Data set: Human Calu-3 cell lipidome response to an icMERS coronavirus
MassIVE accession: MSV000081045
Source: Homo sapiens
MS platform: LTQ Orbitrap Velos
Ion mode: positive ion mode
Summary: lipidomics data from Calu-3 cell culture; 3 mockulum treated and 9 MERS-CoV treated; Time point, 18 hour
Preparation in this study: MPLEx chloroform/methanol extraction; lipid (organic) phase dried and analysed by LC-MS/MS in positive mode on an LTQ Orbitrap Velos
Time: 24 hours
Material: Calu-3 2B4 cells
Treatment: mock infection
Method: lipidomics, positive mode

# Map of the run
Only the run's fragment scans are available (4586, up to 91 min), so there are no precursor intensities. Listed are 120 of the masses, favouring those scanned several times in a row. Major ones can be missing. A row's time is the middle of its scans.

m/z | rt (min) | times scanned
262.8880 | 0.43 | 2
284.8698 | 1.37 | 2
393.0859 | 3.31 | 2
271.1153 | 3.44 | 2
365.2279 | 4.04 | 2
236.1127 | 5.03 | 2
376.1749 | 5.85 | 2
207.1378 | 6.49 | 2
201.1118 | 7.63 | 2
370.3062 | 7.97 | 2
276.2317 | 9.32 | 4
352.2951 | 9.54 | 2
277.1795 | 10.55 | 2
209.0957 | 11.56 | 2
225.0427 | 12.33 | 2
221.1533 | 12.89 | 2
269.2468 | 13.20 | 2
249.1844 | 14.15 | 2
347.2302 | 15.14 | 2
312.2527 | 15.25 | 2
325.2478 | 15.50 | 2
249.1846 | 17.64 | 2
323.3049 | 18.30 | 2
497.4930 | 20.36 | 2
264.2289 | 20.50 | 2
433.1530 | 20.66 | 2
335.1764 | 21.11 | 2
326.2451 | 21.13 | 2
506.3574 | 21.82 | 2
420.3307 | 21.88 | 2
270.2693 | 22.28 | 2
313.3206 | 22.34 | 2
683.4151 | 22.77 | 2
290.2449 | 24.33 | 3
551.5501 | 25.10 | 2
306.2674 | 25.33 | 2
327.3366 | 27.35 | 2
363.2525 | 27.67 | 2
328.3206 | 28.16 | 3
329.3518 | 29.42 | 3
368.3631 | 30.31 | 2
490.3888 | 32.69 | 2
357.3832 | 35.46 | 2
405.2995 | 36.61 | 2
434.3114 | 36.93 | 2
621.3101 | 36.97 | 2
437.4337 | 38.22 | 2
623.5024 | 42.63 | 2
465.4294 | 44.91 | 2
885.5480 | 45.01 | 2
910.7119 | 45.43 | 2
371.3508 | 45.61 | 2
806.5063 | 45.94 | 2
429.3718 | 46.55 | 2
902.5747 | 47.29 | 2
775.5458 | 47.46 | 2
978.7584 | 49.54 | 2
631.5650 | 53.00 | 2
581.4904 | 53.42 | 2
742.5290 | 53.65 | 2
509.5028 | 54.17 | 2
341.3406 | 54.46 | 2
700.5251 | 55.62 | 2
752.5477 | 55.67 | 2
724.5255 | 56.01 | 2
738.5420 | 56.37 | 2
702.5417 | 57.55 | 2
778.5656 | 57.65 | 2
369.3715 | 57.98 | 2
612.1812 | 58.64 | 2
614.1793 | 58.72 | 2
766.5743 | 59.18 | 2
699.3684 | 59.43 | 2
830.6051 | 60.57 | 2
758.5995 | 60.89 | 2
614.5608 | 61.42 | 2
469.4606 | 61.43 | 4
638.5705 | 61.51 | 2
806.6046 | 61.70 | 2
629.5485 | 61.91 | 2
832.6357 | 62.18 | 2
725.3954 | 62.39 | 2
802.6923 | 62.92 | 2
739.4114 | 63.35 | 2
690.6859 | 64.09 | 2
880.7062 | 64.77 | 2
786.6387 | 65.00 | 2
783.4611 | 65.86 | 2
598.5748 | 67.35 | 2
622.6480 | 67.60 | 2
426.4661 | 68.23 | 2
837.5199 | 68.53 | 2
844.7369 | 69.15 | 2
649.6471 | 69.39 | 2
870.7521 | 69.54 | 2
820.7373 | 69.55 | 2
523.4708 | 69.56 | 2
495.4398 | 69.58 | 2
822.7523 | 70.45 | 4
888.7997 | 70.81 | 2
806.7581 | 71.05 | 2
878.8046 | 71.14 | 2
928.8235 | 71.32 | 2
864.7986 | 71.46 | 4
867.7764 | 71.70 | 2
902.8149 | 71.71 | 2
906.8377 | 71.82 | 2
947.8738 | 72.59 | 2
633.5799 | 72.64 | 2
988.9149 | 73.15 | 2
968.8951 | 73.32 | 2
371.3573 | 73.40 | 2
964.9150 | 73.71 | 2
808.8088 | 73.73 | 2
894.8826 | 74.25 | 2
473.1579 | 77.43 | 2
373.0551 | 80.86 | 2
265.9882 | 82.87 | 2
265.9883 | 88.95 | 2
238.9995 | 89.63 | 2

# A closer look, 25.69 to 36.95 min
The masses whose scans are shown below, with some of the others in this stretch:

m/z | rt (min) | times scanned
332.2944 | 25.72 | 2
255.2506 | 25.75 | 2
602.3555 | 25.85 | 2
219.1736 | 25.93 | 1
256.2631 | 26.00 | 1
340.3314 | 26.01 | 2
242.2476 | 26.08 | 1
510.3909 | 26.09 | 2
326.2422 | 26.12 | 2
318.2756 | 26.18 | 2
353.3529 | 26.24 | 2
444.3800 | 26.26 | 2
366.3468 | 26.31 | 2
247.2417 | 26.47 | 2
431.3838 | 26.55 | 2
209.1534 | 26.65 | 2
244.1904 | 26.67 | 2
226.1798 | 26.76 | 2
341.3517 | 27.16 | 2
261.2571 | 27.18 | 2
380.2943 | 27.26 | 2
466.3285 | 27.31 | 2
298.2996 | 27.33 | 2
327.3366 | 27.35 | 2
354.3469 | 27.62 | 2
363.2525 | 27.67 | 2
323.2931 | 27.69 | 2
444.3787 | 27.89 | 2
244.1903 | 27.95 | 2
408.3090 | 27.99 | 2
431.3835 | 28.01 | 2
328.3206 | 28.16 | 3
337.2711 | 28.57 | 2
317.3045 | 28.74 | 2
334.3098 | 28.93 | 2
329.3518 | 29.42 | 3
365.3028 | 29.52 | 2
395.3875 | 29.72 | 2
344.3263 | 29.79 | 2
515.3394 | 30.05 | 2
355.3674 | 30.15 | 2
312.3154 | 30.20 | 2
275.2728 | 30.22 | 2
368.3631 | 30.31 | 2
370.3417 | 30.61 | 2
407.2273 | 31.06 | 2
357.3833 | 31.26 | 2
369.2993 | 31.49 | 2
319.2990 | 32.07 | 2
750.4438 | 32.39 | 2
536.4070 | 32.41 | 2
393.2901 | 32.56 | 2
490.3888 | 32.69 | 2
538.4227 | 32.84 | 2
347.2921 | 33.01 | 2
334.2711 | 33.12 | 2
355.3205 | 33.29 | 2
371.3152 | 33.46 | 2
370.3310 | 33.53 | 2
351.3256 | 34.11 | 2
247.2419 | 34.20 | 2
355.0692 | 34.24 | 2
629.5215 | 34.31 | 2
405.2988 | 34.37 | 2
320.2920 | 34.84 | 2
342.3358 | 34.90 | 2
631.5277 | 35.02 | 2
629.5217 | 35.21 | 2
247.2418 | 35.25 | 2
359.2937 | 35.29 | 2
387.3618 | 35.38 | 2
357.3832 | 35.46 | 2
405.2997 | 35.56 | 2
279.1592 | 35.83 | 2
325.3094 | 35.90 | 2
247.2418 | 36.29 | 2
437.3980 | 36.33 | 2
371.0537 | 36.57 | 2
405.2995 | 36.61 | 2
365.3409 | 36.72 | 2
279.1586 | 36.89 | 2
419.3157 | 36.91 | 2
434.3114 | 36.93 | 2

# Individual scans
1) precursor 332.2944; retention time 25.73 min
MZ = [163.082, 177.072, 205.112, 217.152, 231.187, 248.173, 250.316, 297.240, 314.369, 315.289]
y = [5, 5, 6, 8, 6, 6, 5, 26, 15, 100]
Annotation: Ion formula C22H38NO+; adduct and structure open. A better scan would help confirm this.

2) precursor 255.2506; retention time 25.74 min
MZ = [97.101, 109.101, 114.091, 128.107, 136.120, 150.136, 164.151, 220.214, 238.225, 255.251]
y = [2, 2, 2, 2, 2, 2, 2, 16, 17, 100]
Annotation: Ion formula C16H32NO+; adduct and structure open. What was isolated is the M+1 isotope of that ion.

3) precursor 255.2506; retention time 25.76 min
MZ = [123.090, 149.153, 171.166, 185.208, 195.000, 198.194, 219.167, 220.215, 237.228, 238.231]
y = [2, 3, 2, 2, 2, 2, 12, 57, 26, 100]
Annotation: Best ion formula, uncertain: C16H32NO+. What was isolated is the M+1 isotope of that ion.

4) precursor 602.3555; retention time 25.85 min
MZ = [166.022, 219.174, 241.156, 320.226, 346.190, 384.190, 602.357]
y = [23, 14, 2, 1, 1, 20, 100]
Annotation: [M+Na]+ of C34H49N3O5, probably Cn1c(=O)n(Cc2cc(C(C)(C)C)c(O)c(C(C)(C)C)c2)c(=O)n(Cc2cc(C(C)(C)C)c(O)c(C(C)(C)C)c2)c1=O. (p = 0.77).
Annotated peaks: 166.022 = C4H5N3NaO3+; 219.174 = C15H23O+ from *Cc1cc(C(C)(C)C)c(O)c(C(C)(C)C)c1; 241.156 = C15H22NaO+; 346.190 = C20H25N3NaO+; 384.190 = C19H27N3NaO4+; 602.357 = C34H49N3NaO5+ (precursor)
Ranked candidates for C34H49N3O5 [M+Na]+: Cn1c(=O)n(Cc2cc(C(C)(C)C)c(O)c(C(C)(C)C)c2)c(=O)n(Cc2cc(C(C)(C)C)c(O)c(C(C)(C)C)c2)c1=O: 0.77; other: 0.23

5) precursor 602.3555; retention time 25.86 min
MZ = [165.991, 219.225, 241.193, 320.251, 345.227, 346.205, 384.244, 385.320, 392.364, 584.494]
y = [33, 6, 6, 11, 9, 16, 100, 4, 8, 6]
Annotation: [M+Na]+ of C34H49N3O5, probably Cn1c(=O)n(Cc2cc(C(C)(C)C)c(O)c(C(C)(C)C)c2)c(=O)n(Cc2cc(C(C)(C)C)c(O)c(C(C)(C)C)c2)c1=O. A better scan would help confirm this. (p = 0.73).
Annotated peaks: 346.205 = C23H26N2O+•; 384.244 = C26H30N3+
Ranked candidates for C34H49N3O5 [M+Na]+: Cn1c(=O)n(Cc2cc(C(C)(C)C)c(O)c(C(C)(C)C)c2)c(=O)n(Cc2cc(C(C)(C)C)c(O)c(C(C)(C)C)c2)c1=O: 0.73; other: 0.27

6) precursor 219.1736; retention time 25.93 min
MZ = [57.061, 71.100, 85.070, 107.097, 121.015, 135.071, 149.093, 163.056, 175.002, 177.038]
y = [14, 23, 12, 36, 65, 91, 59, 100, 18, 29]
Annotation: Best ion formula, uncertain: C15H23O+. A better scan would help confirm this. Much of the strong signal is not assigned to this ion.

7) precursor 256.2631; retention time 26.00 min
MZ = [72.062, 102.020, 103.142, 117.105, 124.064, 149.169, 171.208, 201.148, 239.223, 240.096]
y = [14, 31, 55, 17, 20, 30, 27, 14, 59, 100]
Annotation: Best ion formula, uncertain: C16H34NO+. A better scan would help confirm this. Much of the strong signal is not assigned to this ion.

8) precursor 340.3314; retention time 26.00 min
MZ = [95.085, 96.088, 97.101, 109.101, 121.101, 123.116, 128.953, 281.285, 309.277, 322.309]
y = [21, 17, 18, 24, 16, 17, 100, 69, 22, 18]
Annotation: Small ions: 123.116 C9H15+, 121.101 C9H13+, 109.101 C8H13+, 97.101 C7H13+, 95.085 C7H11+.

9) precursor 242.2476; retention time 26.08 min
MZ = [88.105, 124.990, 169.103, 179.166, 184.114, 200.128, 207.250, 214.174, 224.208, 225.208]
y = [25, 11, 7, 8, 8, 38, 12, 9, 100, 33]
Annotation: Best ion formula, uncertain: C15H32NO+. A better scan would help confirm this. Much of the strong signal is not assigned to this ion.

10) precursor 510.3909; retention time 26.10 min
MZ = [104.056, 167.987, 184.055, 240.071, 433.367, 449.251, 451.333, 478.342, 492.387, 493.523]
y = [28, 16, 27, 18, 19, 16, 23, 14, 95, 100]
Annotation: Best ion formula, uncertain: C26H57NO6P+.

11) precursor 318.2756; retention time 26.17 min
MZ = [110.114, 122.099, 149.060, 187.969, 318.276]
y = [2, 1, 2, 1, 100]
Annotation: Ion formula C19H37NNaO+; adduct and structure open. This ion alone may not settle the call.

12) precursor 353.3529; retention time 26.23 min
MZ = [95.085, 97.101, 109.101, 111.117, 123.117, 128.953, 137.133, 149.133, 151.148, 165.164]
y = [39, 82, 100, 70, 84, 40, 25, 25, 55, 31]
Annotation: Small ions: 165.164 C12H21+, 151.148 C11H19+, 149.133 C11H17+, 137.133 C10H17+, 123.117 C9H15+, 111.117 C8H15+, 109.101 C8H13+, 97.101 C7H13+, 95.085 C7H11+. Formula candidates: C22H45N2O+, score 0.39.

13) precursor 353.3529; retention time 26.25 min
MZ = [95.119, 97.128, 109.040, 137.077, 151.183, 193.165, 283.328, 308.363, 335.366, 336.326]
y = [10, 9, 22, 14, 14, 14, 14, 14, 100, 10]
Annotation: Small ions: 109.040 C5H5N2O+.

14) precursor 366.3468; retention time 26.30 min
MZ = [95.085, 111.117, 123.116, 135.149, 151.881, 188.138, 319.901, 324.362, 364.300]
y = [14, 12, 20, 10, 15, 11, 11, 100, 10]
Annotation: Small ions: 123.116 C9H15+, 111.117 C8H15+, 95.085 C7H11+.

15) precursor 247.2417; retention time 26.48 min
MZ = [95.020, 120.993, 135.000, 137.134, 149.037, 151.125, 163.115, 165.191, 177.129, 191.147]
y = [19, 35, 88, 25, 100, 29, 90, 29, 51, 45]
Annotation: Ion formula C18H31+; adduct and structure open. A better scan would help confirm this. Much of the strong signal is not assigned to this ion.

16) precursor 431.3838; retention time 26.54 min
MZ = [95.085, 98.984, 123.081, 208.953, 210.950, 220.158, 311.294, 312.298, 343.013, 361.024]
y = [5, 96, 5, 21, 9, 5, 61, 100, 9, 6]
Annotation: Small ions: 123.081 C8H11O+, 95.085 C7H11+.

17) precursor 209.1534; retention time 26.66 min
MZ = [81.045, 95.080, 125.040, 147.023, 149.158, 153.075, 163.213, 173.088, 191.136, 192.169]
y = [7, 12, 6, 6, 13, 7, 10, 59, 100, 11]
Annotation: Best ion formula, uncertain: C13H21O2+. A better scan would help confirm this. Much of the strong signal is not assigned to this ion.

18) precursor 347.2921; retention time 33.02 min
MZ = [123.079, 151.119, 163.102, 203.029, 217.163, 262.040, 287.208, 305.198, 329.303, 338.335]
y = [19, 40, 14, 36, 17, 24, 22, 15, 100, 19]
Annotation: Best ion formula, uncertain: C21H40NaO2+. This ion alone may not settle the call. Much of the strong signal is not assigned to this ion.

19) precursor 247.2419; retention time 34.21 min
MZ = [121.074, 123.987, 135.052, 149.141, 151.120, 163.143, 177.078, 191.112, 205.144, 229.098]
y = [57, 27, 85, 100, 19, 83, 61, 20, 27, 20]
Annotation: Ion formula C18H31+; adduct and structure open. A better scan would help confirm this. Much of the strong signal is not assigned to this ion.

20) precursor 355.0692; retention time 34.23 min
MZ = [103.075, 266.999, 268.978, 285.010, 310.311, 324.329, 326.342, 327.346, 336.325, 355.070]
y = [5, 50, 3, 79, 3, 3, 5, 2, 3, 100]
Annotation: Reads as siloxane background ion. (p = 0.95)

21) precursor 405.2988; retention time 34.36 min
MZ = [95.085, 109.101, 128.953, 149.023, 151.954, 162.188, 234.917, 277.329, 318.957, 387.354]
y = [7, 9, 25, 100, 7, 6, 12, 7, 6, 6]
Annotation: Best ion formula, uncertain: C25H41O4+. A better scan would help confirm this. (p = 0.79).
Annotated peaks: 95.085 = C7H11+; 109.101 = C8H13+; 149.023 = C8H5O3+

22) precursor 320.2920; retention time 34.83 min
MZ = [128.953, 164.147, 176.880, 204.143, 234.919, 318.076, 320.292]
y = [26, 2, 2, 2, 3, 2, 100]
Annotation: Best ion formula, uncertain: C19H39NNaO+. This ion alone may not settle the call.

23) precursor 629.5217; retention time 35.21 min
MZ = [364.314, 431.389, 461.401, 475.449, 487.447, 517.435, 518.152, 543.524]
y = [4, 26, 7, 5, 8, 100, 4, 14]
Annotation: Mass differences fit C3H2O3 to 543.524. Formula candidates: C39H69N2O4+, score 0.11.

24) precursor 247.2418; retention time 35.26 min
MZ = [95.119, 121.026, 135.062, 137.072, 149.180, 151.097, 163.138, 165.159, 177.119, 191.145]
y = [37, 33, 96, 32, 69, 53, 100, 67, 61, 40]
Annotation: Ion formula C18H31+; adduct and structure open. A better scan would help confirm this. Much of the strong signal is not assigned to this ion.

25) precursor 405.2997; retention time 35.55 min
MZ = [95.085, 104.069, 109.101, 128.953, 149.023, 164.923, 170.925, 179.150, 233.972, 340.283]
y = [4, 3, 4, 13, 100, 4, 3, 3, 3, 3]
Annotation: Formula candidates: C25H41O4+, score 0.50.

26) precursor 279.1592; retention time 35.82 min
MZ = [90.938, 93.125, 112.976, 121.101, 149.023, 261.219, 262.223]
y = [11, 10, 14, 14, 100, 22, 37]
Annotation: C16H23O4+; most likely C16H22O4 as [M+H]+. No structure assigned. (p = 0.82).
Annotated peaks: 121.101 = C9H13+; 149.023 = C8H5O3+

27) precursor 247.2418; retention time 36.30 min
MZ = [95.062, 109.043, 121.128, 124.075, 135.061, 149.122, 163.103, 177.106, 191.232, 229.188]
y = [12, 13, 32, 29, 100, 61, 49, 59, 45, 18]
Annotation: Ion formula C18H31+; adduct and structure open. A better scan would help confirm this. Much of the strong signal is not assigned to this ion.

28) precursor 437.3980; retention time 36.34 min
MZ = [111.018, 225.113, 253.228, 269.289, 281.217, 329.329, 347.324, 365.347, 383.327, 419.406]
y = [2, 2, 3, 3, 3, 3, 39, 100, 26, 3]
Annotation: Best ion formula, uncertain: C28H53O3+. A better scan would help confirm this. Much of the strong signal is not assigned to this ion.

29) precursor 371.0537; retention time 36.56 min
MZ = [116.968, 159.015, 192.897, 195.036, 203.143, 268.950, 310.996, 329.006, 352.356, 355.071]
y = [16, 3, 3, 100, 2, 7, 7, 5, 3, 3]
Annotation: Reads as metal adduct ion. A better scan would help confirm this. (p = 0.76)

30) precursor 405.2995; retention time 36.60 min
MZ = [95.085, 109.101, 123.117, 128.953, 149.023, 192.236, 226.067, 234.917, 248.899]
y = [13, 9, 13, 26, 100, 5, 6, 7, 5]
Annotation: Best ion formula, uncertain: C25H41O4+. (p = 0.69). Likely class: Benzene and substituted derivatives.
Annotated peaks: 95.085 = C7H11+; 109.101 = C8H13+; 123.117 = C9H15+; 149.023 = C8H5O3+

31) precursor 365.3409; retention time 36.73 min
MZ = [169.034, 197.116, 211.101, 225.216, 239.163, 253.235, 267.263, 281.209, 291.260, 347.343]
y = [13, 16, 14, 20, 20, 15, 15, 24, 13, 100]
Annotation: Ion formula C24H45O2+; adduct and structure open. A better scan would help confirm this. Much of the strong signal is not assigned to this ion.

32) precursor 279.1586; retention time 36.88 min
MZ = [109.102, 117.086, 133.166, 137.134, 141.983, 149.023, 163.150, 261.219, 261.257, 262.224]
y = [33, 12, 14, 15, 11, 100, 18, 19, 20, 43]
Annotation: C16H23O4+; most likely C16H22O4 as [M+H]+. No structure assigned.

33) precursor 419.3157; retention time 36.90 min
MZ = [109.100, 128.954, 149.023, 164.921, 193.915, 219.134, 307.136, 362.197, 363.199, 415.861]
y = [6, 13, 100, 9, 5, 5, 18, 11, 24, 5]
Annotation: Best ion formula, uncertain: C26H43O4+. (p = 0.55).
Annotated peaks: 109.100 = C8H13+; 149.023 = C8H5O3+

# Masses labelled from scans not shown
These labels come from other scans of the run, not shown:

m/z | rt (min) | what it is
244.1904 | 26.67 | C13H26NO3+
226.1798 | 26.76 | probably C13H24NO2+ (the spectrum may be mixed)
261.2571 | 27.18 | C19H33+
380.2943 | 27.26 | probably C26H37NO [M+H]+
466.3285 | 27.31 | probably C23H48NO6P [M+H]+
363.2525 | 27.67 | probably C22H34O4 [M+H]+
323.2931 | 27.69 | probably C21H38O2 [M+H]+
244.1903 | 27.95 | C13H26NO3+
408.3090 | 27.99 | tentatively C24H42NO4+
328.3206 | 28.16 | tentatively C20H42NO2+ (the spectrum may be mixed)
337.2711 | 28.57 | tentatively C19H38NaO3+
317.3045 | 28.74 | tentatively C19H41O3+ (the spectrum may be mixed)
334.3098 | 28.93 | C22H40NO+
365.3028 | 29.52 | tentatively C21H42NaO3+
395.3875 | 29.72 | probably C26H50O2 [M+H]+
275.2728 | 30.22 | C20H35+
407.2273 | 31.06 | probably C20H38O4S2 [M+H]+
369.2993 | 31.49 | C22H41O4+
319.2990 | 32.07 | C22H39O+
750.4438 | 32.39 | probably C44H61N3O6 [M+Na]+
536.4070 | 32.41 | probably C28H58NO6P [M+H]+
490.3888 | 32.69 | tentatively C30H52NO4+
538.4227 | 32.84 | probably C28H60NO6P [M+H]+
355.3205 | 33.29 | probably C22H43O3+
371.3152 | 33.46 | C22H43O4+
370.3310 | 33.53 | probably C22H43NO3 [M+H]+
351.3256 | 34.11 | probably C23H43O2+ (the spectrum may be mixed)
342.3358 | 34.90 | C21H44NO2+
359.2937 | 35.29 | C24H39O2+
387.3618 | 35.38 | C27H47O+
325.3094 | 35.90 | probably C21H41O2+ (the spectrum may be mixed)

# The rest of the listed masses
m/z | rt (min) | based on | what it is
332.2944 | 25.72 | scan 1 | probably C22H38NO+
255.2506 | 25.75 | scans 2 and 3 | perhaps an isotope peak of C16H32NO+
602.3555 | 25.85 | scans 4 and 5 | likely Cn1c(=O)n(Cc2cc(C(C)(C)C)c(O)c(C(C)(C)C)c2)c(=O)n(Cc2cc(C(C)(C)C)c(O)c(C(C)(C)C)c2)c1=O, C34H49N3O5 [M+Na]+, usually a lab contaminant
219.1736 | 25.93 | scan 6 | tentatively C15H23O+ (the spectrum may be mixed)
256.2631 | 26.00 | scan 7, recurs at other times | tentatively C16H34NO+ (the spectrum may be mixed) (perhaps background, or a peak's tail)
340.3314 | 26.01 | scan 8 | unknown
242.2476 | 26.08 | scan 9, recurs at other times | tentatively C15H32NO+ (the spectrum may be mixed) (perhaps background, or a peak's tail)
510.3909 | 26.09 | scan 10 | tentatively C26H57NO6P+
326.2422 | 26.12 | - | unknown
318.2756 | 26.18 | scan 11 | probably C19H37NNaO+
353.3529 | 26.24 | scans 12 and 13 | unknown
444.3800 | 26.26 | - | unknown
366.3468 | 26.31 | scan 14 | unknown
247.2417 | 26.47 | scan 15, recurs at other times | probably C18H31+ (the spectrum may be mixed) (perhaps background, or a peak's tail)
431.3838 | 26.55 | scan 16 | unknown
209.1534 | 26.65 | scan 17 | tentatively C13H21O2+ (the spectrum may be mixed)
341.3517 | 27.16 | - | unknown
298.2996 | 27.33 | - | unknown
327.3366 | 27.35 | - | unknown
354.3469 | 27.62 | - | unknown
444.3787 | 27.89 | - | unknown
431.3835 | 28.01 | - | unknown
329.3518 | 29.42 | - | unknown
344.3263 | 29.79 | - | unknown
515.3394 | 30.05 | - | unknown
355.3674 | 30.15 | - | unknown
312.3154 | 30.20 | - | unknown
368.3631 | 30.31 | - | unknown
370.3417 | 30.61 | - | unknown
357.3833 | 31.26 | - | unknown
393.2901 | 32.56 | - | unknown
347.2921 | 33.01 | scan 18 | tentatively C21H40NaO2+ (the spectrum may be mixed)
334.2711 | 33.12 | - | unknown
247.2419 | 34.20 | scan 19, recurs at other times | probably C18H31+ (the spectrum may be mixed) (perhaps background, or a peak's tail)
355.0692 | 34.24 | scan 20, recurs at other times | probably a siloxane background ion (perhaps background, or a peak's tail)
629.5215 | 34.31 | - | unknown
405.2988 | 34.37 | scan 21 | tentatively C25H41O4+
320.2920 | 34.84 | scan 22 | tentatively C19H39NNaO+
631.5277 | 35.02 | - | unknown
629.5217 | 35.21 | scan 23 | unknown
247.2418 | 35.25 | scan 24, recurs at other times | probably C18H31+ (the spectrum may be mixed) (perhaps background, or a peak's tail)
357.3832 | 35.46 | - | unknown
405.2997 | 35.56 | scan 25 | unknown
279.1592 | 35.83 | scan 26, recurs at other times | probably C16H22O4 [M+H]+ (perhaps background, or a peak's tail)
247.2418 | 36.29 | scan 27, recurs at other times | probably C18H31+ (the spectrum may be mixed) (perhaps background, or a peak's tail)
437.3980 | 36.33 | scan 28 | tentatively C28H53O3+ (the spectrum may be mixed)
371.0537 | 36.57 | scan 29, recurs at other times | probably a metal adduct ion (perhaps background, or a peak's tail)
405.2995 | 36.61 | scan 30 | tentatively C25H41O4+
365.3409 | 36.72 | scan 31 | probably C24H45O2+ (the spectrum may be mixed)
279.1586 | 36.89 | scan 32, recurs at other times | probably C16H22O4 [M+H]+ (perhaps background, or a peak's tail)
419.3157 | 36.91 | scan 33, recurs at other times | tentatively C26H43O4+ (perhaps background, or a peak's tail)
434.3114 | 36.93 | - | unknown